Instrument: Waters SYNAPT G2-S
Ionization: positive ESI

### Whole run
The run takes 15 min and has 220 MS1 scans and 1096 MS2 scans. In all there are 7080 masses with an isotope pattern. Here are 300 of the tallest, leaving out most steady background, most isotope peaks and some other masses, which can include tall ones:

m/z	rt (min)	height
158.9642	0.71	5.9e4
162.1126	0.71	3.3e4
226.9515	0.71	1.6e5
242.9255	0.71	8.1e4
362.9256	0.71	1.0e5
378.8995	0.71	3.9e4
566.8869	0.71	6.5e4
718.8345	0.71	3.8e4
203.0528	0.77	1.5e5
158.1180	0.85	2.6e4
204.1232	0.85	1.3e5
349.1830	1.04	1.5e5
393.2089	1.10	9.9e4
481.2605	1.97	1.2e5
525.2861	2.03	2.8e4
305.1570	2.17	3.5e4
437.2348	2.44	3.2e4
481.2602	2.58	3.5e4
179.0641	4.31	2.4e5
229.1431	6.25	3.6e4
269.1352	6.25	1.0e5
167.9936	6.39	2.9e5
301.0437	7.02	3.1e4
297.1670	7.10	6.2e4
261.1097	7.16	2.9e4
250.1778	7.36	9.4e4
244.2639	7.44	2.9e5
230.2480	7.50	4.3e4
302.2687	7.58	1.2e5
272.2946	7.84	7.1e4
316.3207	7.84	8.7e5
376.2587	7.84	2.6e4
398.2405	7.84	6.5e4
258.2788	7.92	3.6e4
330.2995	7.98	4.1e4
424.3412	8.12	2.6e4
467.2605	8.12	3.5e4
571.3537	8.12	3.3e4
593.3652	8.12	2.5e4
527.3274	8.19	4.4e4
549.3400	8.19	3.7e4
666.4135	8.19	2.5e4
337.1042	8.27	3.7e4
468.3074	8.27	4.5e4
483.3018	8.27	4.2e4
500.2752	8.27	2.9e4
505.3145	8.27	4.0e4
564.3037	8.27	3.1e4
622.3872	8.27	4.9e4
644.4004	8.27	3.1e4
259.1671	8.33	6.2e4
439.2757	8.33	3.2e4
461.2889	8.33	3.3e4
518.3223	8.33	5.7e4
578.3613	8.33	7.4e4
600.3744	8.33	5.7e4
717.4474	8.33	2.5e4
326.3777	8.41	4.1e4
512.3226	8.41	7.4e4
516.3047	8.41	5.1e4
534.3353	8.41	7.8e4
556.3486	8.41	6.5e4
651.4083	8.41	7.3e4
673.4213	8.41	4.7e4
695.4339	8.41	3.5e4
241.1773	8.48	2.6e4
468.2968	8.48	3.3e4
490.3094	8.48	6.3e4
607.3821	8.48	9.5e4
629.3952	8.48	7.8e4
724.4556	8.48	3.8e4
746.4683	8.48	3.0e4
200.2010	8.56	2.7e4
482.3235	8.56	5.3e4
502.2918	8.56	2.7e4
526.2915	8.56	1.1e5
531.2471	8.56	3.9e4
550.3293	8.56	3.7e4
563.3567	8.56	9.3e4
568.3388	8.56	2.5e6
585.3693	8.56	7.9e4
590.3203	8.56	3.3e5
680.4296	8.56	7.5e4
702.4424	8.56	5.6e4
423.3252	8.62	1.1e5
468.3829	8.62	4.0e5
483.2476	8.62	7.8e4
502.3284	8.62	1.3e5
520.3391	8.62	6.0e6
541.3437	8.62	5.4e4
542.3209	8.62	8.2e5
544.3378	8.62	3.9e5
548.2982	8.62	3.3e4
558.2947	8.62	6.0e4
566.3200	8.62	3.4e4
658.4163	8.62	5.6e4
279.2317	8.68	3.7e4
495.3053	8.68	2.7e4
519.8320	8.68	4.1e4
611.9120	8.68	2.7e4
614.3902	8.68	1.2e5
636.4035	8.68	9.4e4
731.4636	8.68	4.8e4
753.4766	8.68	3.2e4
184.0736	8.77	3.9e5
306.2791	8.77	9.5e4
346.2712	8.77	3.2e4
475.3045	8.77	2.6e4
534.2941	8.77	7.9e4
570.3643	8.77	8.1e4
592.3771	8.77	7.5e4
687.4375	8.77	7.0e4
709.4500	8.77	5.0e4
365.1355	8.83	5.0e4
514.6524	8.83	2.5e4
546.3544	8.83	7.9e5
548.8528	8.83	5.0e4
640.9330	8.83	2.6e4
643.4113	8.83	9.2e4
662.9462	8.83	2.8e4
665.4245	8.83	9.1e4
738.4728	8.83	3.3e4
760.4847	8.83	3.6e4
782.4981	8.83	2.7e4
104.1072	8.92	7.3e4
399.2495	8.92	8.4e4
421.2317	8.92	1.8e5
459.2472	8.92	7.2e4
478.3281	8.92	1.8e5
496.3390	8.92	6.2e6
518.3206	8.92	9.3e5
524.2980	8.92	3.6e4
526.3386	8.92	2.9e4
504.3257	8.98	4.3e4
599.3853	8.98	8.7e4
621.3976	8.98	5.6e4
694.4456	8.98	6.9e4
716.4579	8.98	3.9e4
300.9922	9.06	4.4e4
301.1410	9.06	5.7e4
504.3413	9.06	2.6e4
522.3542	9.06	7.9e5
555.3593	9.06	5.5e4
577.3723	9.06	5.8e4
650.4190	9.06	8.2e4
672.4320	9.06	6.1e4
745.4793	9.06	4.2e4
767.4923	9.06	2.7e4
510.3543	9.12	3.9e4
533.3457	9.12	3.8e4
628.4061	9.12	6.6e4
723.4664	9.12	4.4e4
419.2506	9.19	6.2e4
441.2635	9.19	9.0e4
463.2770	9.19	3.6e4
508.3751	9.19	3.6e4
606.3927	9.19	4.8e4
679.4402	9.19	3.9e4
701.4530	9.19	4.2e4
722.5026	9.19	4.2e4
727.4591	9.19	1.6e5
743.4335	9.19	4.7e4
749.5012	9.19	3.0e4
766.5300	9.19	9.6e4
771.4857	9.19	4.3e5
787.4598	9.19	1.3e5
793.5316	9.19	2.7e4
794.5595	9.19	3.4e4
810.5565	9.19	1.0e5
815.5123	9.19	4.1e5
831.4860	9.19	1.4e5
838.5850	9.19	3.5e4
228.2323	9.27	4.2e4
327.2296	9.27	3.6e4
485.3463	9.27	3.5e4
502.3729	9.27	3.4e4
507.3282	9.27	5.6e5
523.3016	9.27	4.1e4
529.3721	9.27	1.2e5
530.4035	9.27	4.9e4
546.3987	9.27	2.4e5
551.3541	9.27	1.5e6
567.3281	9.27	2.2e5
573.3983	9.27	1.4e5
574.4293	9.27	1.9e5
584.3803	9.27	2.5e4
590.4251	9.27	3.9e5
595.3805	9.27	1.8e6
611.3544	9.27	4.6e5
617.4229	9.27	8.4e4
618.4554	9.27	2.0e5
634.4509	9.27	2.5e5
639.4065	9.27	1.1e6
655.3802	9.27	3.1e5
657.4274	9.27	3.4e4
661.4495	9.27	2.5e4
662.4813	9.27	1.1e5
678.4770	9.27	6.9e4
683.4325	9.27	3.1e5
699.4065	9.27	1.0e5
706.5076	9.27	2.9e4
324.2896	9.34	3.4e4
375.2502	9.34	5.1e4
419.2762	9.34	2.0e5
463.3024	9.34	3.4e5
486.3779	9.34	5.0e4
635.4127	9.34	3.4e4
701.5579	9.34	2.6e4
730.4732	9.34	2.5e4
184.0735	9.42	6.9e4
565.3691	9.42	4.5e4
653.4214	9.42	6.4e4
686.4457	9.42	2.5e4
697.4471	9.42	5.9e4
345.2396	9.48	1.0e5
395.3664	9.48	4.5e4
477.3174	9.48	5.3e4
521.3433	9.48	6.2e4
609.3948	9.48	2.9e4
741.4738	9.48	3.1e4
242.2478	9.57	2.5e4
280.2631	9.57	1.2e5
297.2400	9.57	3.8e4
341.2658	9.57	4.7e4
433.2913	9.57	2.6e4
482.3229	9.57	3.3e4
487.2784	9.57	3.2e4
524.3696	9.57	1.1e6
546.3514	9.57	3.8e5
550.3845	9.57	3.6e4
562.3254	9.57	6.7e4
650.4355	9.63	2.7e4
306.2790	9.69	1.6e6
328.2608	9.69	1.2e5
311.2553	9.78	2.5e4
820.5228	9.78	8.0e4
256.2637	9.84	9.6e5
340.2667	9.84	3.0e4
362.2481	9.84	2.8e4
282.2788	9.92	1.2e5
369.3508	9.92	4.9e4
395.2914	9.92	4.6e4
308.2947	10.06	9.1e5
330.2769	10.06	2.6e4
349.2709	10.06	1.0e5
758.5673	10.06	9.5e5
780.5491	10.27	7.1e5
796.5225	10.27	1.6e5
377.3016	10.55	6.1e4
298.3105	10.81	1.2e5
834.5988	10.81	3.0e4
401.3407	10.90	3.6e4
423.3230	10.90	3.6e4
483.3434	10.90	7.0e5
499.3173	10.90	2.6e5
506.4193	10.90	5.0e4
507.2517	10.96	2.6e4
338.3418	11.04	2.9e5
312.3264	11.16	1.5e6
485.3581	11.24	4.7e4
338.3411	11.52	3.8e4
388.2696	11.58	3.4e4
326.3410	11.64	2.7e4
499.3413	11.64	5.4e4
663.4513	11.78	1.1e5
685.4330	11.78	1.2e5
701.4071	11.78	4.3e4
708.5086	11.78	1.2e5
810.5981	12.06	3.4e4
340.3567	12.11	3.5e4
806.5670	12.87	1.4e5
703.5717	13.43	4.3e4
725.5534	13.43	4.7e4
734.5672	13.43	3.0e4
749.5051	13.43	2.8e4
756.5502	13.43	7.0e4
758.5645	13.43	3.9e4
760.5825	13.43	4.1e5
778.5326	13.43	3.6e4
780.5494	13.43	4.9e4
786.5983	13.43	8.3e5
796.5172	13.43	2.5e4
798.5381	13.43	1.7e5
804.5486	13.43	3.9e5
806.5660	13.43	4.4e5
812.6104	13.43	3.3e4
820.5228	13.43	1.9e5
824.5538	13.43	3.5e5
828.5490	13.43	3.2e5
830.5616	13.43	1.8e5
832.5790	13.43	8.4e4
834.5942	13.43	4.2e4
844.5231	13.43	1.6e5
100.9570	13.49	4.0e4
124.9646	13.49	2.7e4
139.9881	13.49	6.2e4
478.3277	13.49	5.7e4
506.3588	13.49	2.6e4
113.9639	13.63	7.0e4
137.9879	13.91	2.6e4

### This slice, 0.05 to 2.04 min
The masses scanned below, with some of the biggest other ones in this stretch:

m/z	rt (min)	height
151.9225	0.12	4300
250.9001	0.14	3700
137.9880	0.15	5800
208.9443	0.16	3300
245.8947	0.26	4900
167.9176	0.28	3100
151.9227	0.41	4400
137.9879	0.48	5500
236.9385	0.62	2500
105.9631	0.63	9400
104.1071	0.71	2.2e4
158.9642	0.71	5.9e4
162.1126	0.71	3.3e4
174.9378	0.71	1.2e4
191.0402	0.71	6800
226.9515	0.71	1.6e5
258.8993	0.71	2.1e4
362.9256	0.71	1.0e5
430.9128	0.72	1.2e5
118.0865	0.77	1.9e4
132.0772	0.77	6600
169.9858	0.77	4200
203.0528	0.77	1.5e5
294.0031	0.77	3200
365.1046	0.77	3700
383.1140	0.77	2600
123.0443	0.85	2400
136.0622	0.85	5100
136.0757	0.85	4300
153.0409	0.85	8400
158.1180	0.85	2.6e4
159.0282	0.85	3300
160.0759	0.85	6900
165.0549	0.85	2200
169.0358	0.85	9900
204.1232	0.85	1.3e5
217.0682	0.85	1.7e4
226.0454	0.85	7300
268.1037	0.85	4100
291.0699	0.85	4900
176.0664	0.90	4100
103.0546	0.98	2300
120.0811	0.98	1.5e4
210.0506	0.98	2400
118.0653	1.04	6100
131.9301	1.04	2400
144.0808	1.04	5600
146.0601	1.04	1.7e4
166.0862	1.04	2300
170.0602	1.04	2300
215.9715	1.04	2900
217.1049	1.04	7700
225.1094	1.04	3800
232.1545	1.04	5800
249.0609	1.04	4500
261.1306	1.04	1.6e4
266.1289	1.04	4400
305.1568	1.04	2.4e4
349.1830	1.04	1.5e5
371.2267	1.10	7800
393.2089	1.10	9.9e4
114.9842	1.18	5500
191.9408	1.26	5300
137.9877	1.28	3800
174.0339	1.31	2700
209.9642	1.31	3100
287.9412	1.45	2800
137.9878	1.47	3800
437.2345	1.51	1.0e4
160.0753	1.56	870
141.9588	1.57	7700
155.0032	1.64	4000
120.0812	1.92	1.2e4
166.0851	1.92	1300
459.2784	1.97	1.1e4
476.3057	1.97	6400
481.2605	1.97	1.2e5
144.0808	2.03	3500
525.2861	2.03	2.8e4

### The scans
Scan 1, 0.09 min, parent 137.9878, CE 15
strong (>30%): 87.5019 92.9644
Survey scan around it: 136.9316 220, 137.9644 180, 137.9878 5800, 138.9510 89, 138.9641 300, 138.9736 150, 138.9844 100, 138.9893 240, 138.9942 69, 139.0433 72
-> Likely inorganic or metal-containing ion. A better scan would help confirm this. Confidence 0.78.

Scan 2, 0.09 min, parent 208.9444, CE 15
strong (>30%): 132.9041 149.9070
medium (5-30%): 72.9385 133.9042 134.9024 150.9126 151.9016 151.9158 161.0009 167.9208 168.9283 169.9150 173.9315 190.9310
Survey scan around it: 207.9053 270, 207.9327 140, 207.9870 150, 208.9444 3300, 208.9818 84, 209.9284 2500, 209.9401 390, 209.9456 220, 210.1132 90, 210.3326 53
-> Likely inorganic or metal-containing ion. Confidence 0.80.

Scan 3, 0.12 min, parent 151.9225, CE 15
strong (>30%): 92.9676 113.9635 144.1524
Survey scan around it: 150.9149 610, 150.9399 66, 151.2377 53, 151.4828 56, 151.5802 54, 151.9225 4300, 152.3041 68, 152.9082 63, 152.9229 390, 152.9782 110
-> Likely inorganic or metal-containing ion. A better scan would help confirm this. Confidence 0.78.

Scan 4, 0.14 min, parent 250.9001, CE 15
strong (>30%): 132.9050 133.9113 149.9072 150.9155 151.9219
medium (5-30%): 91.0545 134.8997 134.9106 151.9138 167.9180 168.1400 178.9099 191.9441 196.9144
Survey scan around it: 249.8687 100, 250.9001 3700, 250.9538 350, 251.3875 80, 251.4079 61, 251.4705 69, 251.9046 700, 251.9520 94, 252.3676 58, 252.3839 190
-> Likely inorganic or metal-containing ion. A better scan would help confirm this. Confidence 0.78.

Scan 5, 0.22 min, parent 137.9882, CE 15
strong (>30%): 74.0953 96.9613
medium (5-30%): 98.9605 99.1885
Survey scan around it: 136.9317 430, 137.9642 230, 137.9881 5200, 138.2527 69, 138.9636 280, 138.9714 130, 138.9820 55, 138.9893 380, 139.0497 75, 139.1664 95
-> Likely inorganic or metal-containing ion. Confidence 0.80.

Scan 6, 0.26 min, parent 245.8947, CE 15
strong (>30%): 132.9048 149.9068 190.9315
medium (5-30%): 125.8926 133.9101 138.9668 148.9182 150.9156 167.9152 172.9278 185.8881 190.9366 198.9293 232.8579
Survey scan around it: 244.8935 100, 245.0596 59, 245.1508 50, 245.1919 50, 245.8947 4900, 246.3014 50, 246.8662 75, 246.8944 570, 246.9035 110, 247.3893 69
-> Likely inorganic or metal-containing ion. A better scan would help confirm this. Confidence 0.78.

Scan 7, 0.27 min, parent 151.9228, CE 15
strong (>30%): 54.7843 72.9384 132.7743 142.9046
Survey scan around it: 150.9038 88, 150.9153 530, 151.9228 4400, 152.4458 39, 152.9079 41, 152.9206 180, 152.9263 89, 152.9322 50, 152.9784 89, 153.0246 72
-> Likely inorganic or metal-containing ion. A better scan would help confirm this. Confidence 0.77.

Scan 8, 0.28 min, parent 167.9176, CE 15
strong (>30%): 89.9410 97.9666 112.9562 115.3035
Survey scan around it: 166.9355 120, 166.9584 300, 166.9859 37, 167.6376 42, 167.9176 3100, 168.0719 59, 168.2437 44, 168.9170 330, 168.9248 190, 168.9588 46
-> Likely inorganic or metal-containing ion. A better scan would help confirm this. Confidence 0.76.

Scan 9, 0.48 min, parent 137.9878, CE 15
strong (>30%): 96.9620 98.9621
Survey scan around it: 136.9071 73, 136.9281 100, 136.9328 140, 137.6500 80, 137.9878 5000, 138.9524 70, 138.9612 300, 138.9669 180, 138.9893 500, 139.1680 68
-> Likely inorganic or metal-containing ion. Confidence 0.80.

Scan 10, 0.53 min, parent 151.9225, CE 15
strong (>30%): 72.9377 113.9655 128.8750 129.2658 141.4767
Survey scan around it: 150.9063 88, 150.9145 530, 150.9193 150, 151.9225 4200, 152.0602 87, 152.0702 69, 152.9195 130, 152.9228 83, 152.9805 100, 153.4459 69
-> Likely inorganic or metal-containing ion. A better scan would help confirm this. Confidence 0.78.

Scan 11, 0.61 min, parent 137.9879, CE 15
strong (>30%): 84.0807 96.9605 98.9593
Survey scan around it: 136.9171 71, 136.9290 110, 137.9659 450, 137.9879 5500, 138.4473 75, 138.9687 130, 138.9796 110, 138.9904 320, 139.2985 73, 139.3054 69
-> Likely inorganic or metal-containing ion. A better scan would help confirm this. Confidence 0.78.

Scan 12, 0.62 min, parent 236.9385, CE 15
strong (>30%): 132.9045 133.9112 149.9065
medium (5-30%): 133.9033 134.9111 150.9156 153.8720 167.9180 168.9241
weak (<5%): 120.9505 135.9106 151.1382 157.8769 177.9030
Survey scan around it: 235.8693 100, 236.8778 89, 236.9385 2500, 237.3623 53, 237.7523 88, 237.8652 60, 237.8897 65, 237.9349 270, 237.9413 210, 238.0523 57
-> Likely inorganic or metal-containing ion. Confidence 0.80.

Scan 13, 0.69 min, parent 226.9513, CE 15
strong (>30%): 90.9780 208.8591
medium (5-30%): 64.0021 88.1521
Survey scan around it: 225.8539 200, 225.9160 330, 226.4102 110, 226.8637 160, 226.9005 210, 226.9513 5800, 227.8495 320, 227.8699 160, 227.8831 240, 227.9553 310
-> Likely salt cluster ion. A better scan would help confirm this. Confidence 0.95.

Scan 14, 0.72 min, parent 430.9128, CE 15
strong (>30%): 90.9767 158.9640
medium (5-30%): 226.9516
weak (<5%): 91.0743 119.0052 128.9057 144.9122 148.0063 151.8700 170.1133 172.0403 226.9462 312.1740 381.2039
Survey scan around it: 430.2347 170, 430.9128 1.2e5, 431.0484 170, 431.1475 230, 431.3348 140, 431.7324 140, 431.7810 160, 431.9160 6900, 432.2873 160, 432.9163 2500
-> Likely salt cluster ion. Confidence 0.80.

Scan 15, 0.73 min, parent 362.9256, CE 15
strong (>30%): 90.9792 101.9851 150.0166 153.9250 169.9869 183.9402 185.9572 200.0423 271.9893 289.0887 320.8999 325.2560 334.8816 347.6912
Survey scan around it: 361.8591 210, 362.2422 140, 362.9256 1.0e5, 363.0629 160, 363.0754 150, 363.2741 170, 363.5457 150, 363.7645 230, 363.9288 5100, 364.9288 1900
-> Likely salt cluster ion. A better scan would help confirm this. Confidence 0.92.

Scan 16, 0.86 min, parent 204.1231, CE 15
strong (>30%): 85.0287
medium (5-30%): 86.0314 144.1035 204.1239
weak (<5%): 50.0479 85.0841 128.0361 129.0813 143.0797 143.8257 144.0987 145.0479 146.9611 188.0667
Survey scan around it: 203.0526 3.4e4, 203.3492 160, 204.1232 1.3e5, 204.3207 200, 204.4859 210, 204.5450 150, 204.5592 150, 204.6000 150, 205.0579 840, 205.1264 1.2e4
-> Composition C9H18NO4+; not identified further. A better scan would help confirm this. Confidence 0.98.
Peak assignments:
  85.0287: C4H5O2+ (loss of C5H13NO2)
  204.1239: C9H18NO4+ precursor

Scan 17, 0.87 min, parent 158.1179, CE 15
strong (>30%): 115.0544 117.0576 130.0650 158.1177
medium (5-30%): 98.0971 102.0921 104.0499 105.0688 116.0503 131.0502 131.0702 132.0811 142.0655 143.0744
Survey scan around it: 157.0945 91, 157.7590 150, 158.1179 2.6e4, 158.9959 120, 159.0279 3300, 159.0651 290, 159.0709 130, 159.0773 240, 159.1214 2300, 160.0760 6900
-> Best ion formula, uncertain: C8H16NO2+. A better scan would help confirm this. Much of the strong signal is not assigned to this ion.

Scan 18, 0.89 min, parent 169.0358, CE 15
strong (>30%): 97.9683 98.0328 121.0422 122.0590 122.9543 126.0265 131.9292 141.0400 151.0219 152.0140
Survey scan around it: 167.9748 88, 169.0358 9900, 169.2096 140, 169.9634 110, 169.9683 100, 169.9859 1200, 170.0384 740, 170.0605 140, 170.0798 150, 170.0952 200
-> Composition C5H5N4O3+; not identified further. Much of the strong signal is not assigned to this ion.

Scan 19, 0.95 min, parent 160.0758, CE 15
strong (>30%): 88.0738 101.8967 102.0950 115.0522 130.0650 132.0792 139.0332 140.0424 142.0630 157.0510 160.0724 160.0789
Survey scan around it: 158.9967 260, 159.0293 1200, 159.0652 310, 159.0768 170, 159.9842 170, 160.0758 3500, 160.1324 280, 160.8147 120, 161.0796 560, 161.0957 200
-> Best ion formula, uncertain: C10H10NO+. Much of the strong signal is not assigned to this ion.

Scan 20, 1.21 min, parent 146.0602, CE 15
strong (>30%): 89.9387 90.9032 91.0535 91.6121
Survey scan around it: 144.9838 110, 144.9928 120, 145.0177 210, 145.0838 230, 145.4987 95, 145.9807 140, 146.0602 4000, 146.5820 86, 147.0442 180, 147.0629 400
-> Best ion formula, uncertain: C9H8NO+. Much of the strong signal is not assigned to this ion.

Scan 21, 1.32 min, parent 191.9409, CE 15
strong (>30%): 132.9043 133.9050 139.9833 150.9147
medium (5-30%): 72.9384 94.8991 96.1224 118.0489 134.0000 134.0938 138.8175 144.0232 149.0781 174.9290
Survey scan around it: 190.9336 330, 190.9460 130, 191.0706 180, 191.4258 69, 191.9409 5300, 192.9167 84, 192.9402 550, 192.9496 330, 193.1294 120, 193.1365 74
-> Likely inorganic or metal-containing ion. A better scan would help confirm this. Confidence 0.78.

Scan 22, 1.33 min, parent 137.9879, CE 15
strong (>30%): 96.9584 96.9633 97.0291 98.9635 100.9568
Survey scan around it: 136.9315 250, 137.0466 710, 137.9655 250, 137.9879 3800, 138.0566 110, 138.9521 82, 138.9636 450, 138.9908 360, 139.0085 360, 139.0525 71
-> Likely inorganic or metal-containing ion. A better scan would help confirm this. Confidence 0.78.

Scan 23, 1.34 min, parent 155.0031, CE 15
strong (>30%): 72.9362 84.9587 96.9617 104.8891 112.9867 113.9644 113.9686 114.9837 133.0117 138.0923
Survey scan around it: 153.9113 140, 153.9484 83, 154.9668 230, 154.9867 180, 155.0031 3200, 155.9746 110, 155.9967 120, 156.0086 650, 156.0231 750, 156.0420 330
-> Likely inorganic or metal-containing ion. A better scan would help confirm this. Confidence 0.78.

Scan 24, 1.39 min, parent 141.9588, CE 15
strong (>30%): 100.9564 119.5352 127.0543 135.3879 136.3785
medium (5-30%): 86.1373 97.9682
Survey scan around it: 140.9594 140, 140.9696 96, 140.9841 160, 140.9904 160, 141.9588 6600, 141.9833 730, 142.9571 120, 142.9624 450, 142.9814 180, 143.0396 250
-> Likely inorganic or metal-containing ion. A better scan would help confirm this. Confidence 0.78.

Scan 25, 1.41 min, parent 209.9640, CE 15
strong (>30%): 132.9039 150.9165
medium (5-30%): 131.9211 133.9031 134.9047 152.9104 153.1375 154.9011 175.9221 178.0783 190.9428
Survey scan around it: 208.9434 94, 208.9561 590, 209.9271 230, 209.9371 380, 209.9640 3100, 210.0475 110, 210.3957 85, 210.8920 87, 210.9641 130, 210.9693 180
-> Likely inorganic or metal-containing ion. A better scan would help confirm this. Confidence 0.78.

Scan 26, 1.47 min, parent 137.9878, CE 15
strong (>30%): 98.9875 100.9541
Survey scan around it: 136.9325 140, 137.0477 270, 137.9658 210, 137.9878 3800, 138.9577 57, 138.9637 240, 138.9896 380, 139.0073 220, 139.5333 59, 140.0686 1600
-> Likely inorganic or metal-containing ion. A better scan would help confirm this. Confidence 0.78.

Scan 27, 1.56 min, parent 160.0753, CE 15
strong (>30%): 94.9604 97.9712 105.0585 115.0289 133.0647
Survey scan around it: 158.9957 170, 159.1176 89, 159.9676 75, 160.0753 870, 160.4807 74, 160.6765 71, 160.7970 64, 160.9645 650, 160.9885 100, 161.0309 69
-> Best ion formula, uncertain: C10H10NO+. A better scan would help confirm this. Much of the strong signal is not assigned to this ion. The spectrum may be mixed.

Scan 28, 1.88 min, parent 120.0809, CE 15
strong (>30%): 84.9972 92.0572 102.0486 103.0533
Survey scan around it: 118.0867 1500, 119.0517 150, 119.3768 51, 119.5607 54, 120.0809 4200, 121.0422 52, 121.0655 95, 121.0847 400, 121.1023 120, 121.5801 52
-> Best ion formula, uncertain: C8H10N+. Much of the strong signal is not assigned to this ion.

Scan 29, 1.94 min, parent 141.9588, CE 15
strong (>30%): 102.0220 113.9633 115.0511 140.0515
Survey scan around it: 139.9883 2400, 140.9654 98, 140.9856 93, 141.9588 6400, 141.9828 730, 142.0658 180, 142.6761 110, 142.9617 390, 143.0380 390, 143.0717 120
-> Likely inorganic or metal-containing ion. A better scan would help confirm this. Confidence 0.78.

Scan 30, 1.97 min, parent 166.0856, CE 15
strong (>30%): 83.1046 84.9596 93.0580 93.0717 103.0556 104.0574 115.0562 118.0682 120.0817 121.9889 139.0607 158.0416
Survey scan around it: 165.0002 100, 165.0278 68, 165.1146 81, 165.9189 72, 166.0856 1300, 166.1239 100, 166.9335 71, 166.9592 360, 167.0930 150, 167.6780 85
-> Best ion formula, uncertain: C9H12NO2+. Much of the strong signal is not assigned to this ion.

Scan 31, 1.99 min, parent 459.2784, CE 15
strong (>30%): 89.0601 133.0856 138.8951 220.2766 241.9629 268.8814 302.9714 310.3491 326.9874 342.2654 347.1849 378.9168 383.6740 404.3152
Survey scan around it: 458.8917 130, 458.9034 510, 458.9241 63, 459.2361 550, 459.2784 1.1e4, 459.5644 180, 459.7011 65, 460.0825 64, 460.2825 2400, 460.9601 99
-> Best ion formula, uncertain: C20H43O11+. Much of the strong signal is not assigned to this ion.

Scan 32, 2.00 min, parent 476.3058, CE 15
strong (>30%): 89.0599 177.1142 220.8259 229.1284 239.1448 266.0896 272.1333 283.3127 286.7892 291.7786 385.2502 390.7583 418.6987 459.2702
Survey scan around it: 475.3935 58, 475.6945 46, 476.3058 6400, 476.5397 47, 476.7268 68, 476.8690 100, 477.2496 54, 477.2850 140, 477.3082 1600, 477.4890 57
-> Elutes with scan 31, and together they fit one molecule, C20H42O11, as [M+H]+ there and [M+NH4]+ here. That would make the ion C20H46NO11+.

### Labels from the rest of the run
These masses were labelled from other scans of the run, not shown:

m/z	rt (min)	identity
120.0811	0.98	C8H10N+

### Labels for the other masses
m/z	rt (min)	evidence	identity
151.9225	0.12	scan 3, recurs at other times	probably an inorganic or metal-containing ion (perhaps background, or a peak's tail)
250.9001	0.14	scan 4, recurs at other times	probably an inorganic or metal-containing ion (perhaps background, or a peak's tail)
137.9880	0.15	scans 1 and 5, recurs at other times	probably an inorganic or metal-containing ion (perhaps background, or a peak's tail)
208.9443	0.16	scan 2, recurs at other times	probably an inorganic or metal-containing ion (perhaps background, or a peak's tail)
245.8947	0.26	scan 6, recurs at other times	probably an inorganic or metal-containing ion (perhaps background, or a peak's tail)
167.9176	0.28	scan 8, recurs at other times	probably an inorganic or metal-containing ion (perhaps background, or a peak's tail)
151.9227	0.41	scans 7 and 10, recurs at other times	probably an inorganic or metal-containing ion (perhaps background, or a peak's tail)
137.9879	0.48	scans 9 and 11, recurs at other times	probably an inorganic or metal-containing ion (perhaps background, or a peak's tail)
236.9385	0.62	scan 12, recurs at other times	probably an inorganic or metal-containing ion (perhaps background, or a peak's tail)
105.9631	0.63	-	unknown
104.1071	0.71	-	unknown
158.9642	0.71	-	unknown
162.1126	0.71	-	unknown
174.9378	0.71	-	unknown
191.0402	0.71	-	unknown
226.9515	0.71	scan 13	probably a salt cluster ion
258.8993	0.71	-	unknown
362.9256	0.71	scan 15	probably a salt cluster ion
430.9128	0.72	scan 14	probably a salt cluster ion
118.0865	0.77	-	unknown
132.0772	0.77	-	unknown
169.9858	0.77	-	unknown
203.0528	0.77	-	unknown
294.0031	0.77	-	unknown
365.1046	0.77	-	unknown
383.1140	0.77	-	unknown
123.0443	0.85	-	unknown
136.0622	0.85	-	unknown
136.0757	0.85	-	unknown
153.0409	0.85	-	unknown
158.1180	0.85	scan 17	tentatively C8H16NO2+ (the spectrum may be mixed)
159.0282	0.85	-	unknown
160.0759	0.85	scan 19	tentatively C10H10NO+ (the spectrum may be mixed)
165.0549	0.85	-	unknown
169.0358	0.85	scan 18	probably C5H5N4O3+ (the spectrum may be mixed)
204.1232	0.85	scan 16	probably C9H18NO4+
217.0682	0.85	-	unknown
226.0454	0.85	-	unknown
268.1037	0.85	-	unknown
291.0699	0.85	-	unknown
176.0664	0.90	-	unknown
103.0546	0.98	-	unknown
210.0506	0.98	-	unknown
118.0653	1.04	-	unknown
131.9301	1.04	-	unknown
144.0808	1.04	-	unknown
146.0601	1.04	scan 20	tentatively C9H8NO+ (the spectrum may be mixed)
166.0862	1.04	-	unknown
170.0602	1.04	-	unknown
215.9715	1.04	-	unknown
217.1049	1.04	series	probably an ethoxylated polymer, in a series with steps of C2H4O
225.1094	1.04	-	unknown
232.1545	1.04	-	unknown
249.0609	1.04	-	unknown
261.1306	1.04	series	probably an ethoxylated polymer, in a series with steps of C2H4O
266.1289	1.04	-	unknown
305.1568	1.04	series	probably an ethoxylated polymer, in a series with steps of C2H4O
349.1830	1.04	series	probably an ethoxylated polymer, in a series with steps of C2H4O
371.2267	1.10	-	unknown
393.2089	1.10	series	probably an ethoxylated polymer, in a series with steps of C2H4O
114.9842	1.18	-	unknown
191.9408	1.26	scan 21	probably an inorganic or metal-containing ion
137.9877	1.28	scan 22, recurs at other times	probably an inorganic or metal-containing ion (perhaps background, or a peak's tail)
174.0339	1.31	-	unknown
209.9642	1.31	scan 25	probably an inorganic or metal-containing ion
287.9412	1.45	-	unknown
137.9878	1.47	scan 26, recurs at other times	probably an inorganic or metal-containing ion (perhaps background, or a peak's tail)
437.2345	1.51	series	probably an ethoxylated polymer, in a series with steps of C2H4O
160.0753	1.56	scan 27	tentatively C10H10NO+ (the spectrum may be mixed)
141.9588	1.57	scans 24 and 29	probably an inorganic or metal-containing ion
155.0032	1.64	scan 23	probably an inorganic or metal-containing ion
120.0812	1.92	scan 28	tentatively C8H10N+ (the spectrum may be mixed)
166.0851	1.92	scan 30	tentatively C9H12NO2+ (the spectrum may be mixed)
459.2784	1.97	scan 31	tentatively C20H43O11+ (the spectrum may be mixed), which with 481.2605 and 476.3057 fits [M+H]+ of C20H42O11
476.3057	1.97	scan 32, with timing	probably [M+NH4]+ of the molecule that gives 459.2784 (tentatively C20H42O11)
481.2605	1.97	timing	probably [M+Na]+ of the molecule that gives 459.2784 (tentatively C20H42O11)
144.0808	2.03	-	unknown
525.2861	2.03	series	probably an ethoxylated polymer, in a series with steps of C2H4O

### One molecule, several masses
- At 1.97 min, 3 masses probably come from one molecule, C20H42O11: 459.2784 [M+H]+, 481.2605 [M+Na]+ and 476.3057 [M+NH4]+.